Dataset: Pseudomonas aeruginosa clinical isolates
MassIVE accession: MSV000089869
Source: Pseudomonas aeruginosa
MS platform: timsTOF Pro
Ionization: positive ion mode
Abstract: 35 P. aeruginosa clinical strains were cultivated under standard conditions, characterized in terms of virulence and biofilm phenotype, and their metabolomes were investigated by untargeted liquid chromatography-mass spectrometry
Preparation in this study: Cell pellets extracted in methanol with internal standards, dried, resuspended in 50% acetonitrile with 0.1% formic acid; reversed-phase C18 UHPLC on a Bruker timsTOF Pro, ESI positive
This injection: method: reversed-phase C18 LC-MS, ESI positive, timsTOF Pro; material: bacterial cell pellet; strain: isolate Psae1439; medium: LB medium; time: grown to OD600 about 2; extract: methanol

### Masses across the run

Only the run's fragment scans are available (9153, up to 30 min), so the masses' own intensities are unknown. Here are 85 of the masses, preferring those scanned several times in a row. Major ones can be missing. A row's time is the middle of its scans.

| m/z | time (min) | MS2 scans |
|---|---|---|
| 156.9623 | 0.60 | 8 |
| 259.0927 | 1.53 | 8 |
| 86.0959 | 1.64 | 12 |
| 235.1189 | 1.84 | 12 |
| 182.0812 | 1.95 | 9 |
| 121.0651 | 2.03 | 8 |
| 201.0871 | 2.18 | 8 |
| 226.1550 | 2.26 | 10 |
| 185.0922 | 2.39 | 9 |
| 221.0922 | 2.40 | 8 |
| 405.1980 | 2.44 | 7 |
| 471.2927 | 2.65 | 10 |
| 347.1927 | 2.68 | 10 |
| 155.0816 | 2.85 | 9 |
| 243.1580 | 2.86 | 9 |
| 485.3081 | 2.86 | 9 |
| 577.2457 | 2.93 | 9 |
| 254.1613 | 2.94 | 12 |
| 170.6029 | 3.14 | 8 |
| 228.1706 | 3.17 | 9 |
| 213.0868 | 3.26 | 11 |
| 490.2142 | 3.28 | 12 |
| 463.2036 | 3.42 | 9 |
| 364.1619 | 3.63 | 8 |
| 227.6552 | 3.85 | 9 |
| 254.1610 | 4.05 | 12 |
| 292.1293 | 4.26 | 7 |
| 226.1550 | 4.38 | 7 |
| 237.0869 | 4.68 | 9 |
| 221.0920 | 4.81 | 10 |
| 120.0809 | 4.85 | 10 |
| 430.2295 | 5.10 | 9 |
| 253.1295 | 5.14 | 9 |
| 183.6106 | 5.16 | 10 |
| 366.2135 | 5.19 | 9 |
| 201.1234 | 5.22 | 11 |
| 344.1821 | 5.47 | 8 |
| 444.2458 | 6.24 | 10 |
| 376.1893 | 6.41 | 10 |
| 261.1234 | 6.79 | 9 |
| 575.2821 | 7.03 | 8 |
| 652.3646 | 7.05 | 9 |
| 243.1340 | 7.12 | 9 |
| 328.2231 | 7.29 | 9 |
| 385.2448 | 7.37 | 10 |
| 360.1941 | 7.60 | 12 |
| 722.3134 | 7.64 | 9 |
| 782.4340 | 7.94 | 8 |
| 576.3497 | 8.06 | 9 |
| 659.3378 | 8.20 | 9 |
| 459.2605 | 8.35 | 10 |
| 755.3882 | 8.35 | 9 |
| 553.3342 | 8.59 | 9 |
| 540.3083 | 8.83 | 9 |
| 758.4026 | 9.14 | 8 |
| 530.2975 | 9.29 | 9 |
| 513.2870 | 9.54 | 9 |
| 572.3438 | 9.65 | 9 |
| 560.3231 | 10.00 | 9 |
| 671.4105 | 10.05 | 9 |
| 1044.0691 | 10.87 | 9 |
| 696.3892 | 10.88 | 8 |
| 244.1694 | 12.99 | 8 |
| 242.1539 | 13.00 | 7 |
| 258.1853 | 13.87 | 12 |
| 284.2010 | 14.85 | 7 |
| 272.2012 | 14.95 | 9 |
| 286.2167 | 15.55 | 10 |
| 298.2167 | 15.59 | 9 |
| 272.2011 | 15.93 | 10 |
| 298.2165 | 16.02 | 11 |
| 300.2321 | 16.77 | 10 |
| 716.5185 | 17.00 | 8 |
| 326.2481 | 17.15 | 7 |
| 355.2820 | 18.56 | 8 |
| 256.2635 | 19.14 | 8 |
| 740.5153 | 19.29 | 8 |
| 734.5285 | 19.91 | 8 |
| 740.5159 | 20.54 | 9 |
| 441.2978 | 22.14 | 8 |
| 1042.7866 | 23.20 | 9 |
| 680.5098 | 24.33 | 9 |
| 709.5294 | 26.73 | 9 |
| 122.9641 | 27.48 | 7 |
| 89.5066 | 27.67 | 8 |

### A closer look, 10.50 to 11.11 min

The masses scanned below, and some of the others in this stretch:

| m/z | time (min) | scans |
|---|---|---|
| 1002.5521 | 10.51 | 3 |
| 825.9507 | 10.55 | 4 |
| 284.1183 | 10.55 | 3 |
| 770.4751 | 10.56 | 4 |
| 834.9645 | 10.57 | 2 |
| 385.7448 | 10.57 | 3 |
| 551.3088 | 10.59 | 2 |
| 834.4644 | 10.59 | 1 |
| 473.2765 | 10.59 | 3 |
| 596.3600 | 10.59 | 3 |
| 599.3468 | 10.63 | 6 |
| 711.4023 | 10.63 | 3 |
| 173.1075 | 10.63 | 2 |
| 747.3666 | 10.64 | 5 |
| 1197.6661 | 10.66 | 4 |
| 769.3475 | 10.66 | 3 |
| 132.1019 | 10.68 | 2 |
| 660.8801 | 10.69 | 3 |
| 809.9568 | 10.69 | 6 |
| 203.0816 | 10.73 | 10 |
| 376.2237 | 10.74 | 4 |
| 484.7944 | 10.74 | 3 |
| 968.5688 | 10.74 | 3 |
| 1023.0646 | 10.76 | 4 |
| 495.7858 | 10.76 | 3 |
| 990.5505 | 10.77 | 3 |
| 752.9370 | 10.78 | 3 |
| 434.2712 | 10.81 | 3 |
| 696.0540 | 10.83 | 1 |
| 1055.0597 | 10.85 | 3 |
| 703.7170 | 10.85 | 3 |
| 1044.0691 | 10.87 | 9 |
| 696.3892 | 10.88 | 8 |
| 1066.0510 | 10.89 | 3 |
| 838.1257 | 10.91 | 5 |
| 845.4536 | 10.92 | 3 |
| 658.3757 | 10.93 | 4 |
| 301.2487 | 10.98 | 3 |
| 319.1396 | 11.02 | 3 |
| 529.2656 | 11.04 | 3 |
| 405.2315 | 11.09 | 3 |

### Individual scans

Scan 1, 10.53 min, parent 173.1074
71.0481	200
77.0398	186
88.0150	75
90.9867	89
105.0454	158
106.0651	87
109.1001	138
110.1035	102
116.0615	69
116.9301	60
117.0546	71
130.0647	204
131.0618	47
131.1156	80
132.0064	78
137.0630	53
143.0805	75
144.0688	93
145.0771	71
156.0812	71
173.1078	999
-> Composition C11H13N2+; not identified further.

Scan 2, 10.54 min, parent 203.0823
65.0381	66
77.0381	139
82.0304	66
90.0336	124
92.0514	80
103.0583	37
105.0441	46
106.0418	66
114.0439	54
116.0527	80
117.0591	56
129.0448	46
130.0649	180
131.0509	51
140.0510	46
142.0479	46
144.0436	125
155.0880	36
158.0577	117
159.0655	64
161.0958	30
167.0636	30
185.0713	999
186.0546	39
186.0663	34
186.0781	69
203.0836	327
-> Tentatively Vasicinone, O=c1c2ccccc2nc2n1CCC2O (C11H10N2O2, [M+H]+). Class: Diazanaphthalenes.
Candidates for C11H10N2O2 [M+H]+, with the chance of each: Vasicinone, O=c1c2ccccc2nc2n1CCC2O: 0.62; something else: 0.38
Annotated peaks: 203.0836 C11H11N2O2+ (precursor); 185.0713 C11H9N2O+ loss of H2O; 144.0436 C9H6NO+ loss of C2H5NO; 130.0649 C9H8N+ loss of C2H3NO2; 129.0448 C8H5N2+ loss of C3H6O2; 105.0441 C6H5N2+ loss of C5H6O2; 90.0336 C6H4N+ loss of C5H7NO2; 77.0381 C6H5+ loss of C5H6N2O2; 65.0381 C5H5+ loss of C6H6N2O2

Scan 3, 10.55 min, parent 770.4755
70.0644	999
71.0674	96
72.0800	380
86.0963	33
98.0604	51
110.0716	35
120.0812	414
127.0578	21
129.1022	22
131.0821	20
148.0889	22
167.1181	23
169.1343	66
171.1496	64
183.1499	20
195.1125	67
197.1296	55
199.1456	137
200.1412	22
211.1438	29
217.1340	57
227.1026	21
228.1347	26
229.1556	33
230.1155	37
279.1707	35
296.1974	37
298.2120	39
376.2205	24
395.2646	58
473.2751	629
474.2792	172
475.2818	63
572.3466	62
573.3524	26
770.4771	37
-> By mass alone: 171.1496 C9H19N2O+, 169.1343 C9H17N2O+, 120.0812 C8H10N+, 98.0604 C5H8NO+, 70.0644 C4H8N+. Commonly read as 120.0812 (phenylalanine immonium), 70.0644 (proline immonium), though other structures fit.

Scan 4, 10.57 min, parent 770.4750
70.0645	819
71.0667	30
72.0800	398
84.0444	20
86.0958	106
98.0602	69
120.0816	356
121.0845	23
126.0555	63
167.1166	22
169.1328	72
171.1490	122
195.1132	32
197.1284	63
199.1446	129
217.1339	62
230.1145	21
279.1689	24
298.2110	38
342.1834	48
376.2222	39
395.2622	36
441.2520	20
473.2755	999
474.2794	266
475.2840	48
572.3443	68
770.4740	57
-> By mass alone: 126.0555 C6H8NO2+, 120.0816 C8H10N+, 98.0602 C5H8NO+, 86.0958 C5H12N+, 72.0800 C4H10N+, 70.0645 C4H8N+. Commonly read as 120.0816 (phenylalanine immonium), 70.0645 (proline immonium), though other structures fit.

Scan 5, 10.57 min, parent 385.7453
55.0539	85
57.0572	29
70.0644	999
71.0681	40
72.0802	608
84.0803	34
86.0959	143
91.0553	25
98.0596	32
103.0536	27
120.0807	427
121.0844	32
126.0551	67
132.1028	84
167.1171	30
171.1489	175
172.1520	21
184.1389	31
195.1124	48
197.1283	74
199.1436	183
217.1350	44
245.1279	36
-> By mass alone: 126.0551 C6H8NO2+, 120.0807 C8H10N+, 86.0959 C5H12N+, 72.0802 C4H10N+, 70.0644 C4H8N+, 55.0539 C4H7+. Commonly read as 120.0807 (phenylalanine immonium), 70.0644 (proline immonium), though other structures fit.

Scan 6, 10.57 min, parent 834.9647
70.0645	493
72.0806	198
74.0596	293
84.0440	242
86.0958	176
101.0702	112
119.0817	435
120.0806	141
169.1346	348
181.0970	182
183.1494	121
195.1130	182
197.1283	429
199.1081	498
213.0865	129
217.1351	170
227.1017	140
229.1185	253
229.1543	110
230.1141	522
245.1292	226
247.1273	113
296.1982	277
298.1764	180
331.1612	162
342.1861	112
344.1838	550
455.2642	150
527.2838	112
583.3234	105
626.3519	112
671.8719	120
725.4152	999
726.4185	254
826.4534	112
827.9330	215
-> By mass alone: 120.0806 C8H10N+, 119.0817 C4H11N2O2+, 101.0702 C4H9N2O+, 86.0958 C5H12N+, 84.0440 C4H6NO+, 74.0596 C3H8NO+, 72.0806 C4H10N+, 70.0645 C4H8N+. Commonly read as 86.0958 (leucine or isoleucine immonium), 84.0440 (glutamate or glutamine fragment), 70.0645 (proline immonium), though other structures fit.

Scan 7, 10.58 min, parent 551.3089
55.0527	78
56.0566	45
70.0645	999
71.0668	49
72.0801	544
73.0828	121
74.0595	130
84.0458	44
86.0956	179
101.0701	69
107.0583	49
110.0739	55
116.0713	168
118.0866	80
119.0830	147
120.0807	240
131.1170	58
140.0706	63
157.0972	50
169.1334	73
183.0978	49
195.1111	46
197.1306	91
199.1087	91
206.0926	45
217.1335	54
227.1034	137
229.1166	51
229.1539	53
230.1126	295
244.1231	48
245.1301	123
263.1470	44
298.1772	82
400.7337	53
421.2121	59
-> By mass alone: 120.0807 C8H10N+, 118.0866 C5H12NO2+, 116.0713 C5H10NO2+, 74.0595 C3H8NO+, 72.0801 C4H10N+, 70.0645 C4H8N+. Commonly read as 120.0807 (phenylalanine immonium), 70.0645 (proline immonium), though other structures fit.

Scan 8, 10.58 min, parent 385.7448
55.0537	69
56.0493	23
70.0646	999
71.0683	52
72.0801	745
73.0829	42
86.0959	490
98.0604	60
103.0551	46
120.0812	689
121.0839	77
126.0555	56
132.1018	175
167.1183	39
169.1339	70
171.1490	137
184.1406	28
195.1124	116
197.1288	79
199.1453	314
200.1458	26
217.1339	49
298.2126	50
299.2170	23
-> By mass alone: 169.1339 C9H17N2O+, 126.0555 C6H8NO2+, 120.0812 C8H10N+, 98.0604 C5H8NO+, 86.0959 C5H12N+, 72.0801 C4H10N+, 70.0646 C4H8N+, 55.0537 C4H7+. Commonly read as 120.0812 (phenylalanine immonium), 86.0959 (leucine or isoleucine immonium), 70.0646 (proline immonium), though other structures fit.

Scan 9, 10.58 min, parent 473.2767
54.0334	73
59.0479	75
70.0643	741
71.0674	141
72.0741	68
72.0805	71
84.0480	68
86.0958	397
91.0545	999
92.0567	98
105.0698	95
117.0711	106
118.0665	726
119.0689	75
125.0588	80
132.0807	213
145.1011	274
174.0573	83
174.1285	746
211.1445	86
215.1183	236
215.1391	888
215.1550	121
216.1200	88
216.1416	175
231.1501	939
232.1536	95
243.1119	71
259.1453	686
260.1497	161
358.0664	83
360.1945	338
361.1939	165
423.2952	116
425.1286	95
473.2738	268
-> Ion formula probably C25H37N4O5+.
Annotated peaks: 473.2738 C25H37N4O5+ (precursor); 259.1453 C15H19N2O2+; 243.1119 C14H15N2O2+; 231.1501 C14H19N2O+; 215.1550 C14H19N2+; 215.1391 C10H19N2O3+; 215.1183 C13H15N2O+; 211.1445 C11H19N2O2+; 174.1285 C12H16N+; 145.1011 C11H13+; 132.0807 C9H10N+; 105.0698 C8H9+; 91.0545 C7H7+; 86.0958 C5H12N+; 72.0805 C4H10N+; 70.0643 C4H8N+; 54.0334 C3H4N+

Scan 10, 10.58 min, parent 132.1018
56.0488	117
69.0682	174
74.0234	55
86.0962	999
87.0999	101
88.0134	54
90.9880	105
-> Tentatively Isoleucine, CCC(C)C(N)C(=O)O or a related isomer (C6H13NO2, [M+H]+). Class: Carboxylic acids and derivatives.
Annotated peaks: 86.0962 C5H12N+ loss of CH2O2; 74.0234 C2H4NO2+ loss of C4H10; 56.0488 C3H6N+ loss of C3H8O2

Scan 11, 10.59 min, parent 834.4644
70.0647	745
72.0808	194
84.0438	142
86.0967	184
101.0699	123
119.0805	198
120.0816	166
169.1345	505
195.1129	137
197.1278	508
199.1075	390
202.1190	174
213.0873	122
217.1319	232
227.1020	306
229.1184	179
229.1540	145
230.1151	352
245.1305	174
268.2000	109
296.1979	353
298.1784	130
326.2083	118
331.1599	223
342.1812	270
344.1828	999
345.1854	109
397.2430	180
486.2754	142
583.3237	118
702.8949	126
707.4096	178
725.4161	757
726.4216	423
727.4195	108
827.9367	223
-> By mass alone: 169.1345 C9H17N2O+, 120.0816 C8H10N+, 86.0967 C5H12N+, 84.0438 C4H6NO+, 72.0808 C4H10N+, 70.0647 C4H8N+. Commonly read as 120.0816 (phenylalanine immonium), 86.0967 (leucine or isoleucine immonium), 70.0647 (proline immonium), though other structures fit.

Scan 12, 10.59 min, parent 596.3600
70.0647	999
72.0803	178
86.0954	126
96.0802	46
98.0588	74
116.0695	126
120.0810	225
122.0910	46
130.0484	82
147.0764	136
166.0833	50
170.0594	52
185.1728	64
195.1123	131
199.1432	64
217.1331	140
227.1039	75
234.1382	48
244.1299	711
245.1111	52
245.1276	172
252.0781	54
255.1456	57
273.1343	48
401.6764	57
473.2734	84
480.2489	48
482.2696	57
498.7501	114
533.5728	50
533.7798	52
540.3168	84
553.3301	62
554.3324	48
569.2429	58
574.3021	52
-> By mass alone: 147.0764 C5H11N2O3+, 120.0810 C8H10N+, 72.0803 C4H10N+, 70.0647 C4H8N+. Commonly read as 120.0810 (phenylalanine immonium), 70.0647 (proline immonium), though other structures fit.

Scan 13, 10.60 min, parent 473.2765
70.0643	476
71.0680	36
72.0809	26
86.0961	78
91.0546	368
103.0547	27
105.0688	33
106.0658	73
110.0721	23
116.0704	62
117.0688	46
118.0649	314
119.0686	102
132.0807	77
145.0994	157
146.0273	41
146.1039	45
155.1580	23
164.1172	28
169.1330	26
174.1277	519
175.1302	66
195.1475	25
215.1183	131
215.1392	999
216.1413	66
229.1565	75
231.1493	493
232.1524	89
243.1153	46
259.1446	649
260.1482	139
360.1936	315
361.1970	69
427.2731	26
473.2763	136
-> Ion formula probably C25H37N4O5+.
Annotated peaks: 473.2763 C25H37N4O5+ (precursor); 259.1446 C15H19N2O2+; 231.1493 C14H19N2O+; 215.1392 C10H19N2O3+; 215.1183 C13H15N2O+; 174.1277 C12H16N+; 132.0807 C9H10N+; 118.0649 C8H8N+; 116.0704 C5H10NO2+; 106.0658 C7H8N+; 91.0546 C7H7+; 86.0961 C5H12N+; 70.0643 C4H8N+

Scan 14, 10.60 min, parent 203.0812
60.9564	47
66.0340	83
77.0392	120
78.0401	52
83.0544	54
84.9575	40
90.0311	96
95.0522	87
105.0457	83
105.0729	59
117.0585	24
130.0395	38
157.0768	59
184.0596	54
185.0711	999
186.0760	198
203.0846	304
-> Likely Vasicinone, O=c1c2ccccc2nc2n1CCC2O (C11H10N2O2, [M+H]+). Class: Diazanaphthalenes. This scan alone may not settle the call.
Candidates for C11H10N2O2 [M+H]+, with the chance of each: Vasicinone, O=c1c2ccccc2nc2n1CCC2O: 0.83; something else: 0.17
Annotated peaks: 185.0711 C11H9N2O+ loss of H2O; 157.0768 C10H9N2+ loss of CH2O2; 105.0457 C6H5N2+ loss of C5H6O2; 77.0392 C6H5+ phenyl; 66.0340 C4H4N+ loss of C7H7NO2

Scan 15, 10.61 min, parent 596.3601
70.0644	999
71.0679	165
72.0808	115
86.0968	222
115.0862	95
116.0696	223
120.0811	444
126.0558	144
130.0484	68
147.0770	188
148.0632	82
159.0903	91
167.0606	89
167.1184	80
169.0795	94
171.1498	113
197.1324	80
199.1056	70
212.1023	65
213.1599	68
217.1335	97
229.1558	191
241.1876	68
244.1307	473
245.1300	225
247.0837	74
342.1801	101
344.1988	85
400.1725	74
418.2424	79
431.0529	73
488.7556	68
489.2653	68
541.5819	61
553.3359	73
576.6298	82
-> By mass alone: 171.1498 C9H19N2O+, 167.1184 C9H15N2O+, 126.0558 C6H8NO2+, 120.0811 C8H10N+, 115.0862 C5H11N2O+, 86.0968 C5H12N+, 72.0808 C4H10N+. Commonly read as 120.0811 (phenylalanine immonium), 86.0968 (leucine or isoleucine immonium), though other structures fit.

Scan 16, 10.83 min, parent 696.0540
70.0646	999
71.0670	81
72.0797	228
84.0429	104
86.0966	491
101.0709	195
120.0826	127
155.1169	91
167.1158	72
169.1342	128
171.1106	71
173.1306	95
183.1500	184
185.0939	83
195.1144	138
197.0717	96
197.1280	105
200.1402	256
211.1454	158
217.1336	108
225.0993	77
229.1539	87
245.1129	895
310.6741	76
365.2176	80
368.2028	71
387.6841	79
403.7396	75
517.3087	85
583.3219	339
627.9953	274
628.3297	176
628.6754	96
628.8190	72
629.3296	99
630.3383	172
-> By mass alone: 169.1342 C9H17N2O+, 101.0709 C4H9N2O+, 86.0966 C5H12N+, 70.0646 C4H8N+. Commonly read as 86.0966 (leucine or isoleucine immonium), 70.0646 (proline immonium), though other structures fit.

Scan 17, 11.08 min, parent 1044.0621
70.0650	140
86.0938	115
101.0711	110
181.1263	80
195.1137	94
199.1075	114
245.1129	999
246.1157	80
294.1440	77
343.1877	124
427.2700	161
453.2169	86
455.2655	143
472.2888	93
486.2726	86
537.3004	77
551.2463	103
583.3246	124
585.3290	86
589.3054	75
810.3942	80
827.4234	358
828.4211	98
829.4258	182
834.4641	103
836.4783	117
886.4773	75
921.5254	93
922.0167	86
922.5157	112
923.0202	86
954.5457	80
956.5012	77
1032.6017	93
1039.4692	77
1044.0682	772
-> By mass alone: 101.0711 C4H9N2O+, 70.0650 C4H8N+.

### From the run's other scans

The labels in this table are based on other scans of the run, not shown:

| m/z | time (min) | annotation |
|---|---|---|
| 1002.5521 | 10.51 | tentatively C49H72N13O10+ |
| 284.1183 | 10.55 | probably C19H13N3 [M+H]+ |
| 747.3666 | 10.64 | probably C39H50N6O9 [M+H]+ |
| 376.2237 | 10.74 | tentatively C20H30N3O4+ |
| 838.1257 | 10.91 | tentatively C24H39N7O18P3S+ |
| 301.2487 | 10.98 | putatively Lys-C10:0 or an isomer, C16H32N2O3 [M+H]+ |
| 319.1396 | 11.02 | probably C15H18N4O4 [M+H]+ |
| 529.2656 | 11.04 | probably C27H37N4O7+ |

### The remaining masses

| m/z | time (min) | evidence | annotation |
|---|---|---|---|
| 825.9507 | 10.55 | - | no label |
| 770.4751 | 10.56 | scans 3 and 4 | no label |
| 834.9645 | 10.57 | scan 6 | no label |
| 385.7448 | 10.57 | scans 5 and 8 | no label |
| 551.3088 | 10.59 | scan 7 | no label |
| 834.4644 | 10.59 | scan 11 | no label |
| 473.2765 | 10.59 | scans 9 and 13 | tentatively C25H37N4O5+ |
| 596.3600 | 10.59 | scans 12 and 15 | no label |
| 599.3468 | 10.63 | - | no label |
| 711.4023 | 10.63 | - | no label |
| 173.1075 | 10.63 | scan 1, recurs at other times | probably C11H13N2+ (perhaps background, or a peak's tail) |
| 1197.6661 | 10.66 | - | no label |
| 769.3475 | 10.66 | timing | probably [M+Na]+ of the molecule that gives 747.3666 (C39H50N6O9) |
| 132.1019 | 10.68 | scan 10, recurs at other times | tentatively Isoleucine or an isomer, C6H13NO2 [M+H]+ (perhaps background, or a peak's tail) |
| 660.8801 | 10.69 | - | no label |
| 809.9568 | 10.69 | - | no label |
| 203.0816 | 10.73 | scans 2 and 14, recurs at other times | likely Vasicinone, C11H10N2O2 [M+H]+ (perhaps background, or a peak's tail) |
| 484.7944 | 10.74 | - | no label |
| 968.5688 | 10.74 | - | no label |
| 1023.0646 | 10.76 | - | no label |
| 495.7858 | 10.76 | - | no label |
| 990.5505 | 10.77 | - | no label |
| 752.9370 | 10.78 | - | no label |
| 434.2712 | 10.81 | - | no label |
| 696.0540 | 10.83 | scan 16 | no label |
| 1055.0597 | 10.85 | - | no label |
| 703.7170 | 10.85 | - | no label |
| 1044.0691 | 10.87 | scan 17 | no label |
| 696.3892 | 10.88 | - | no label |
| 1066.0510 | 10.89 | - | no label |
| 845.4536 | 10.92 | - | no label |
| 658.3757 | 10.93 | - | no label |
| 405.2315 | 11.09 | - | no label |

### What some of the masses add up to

- At 10.64 min, 2 masses probably come from one molecule, C39H50N6O9: 747.3666 [M+H]+ and 769.3475 [M+Na]+.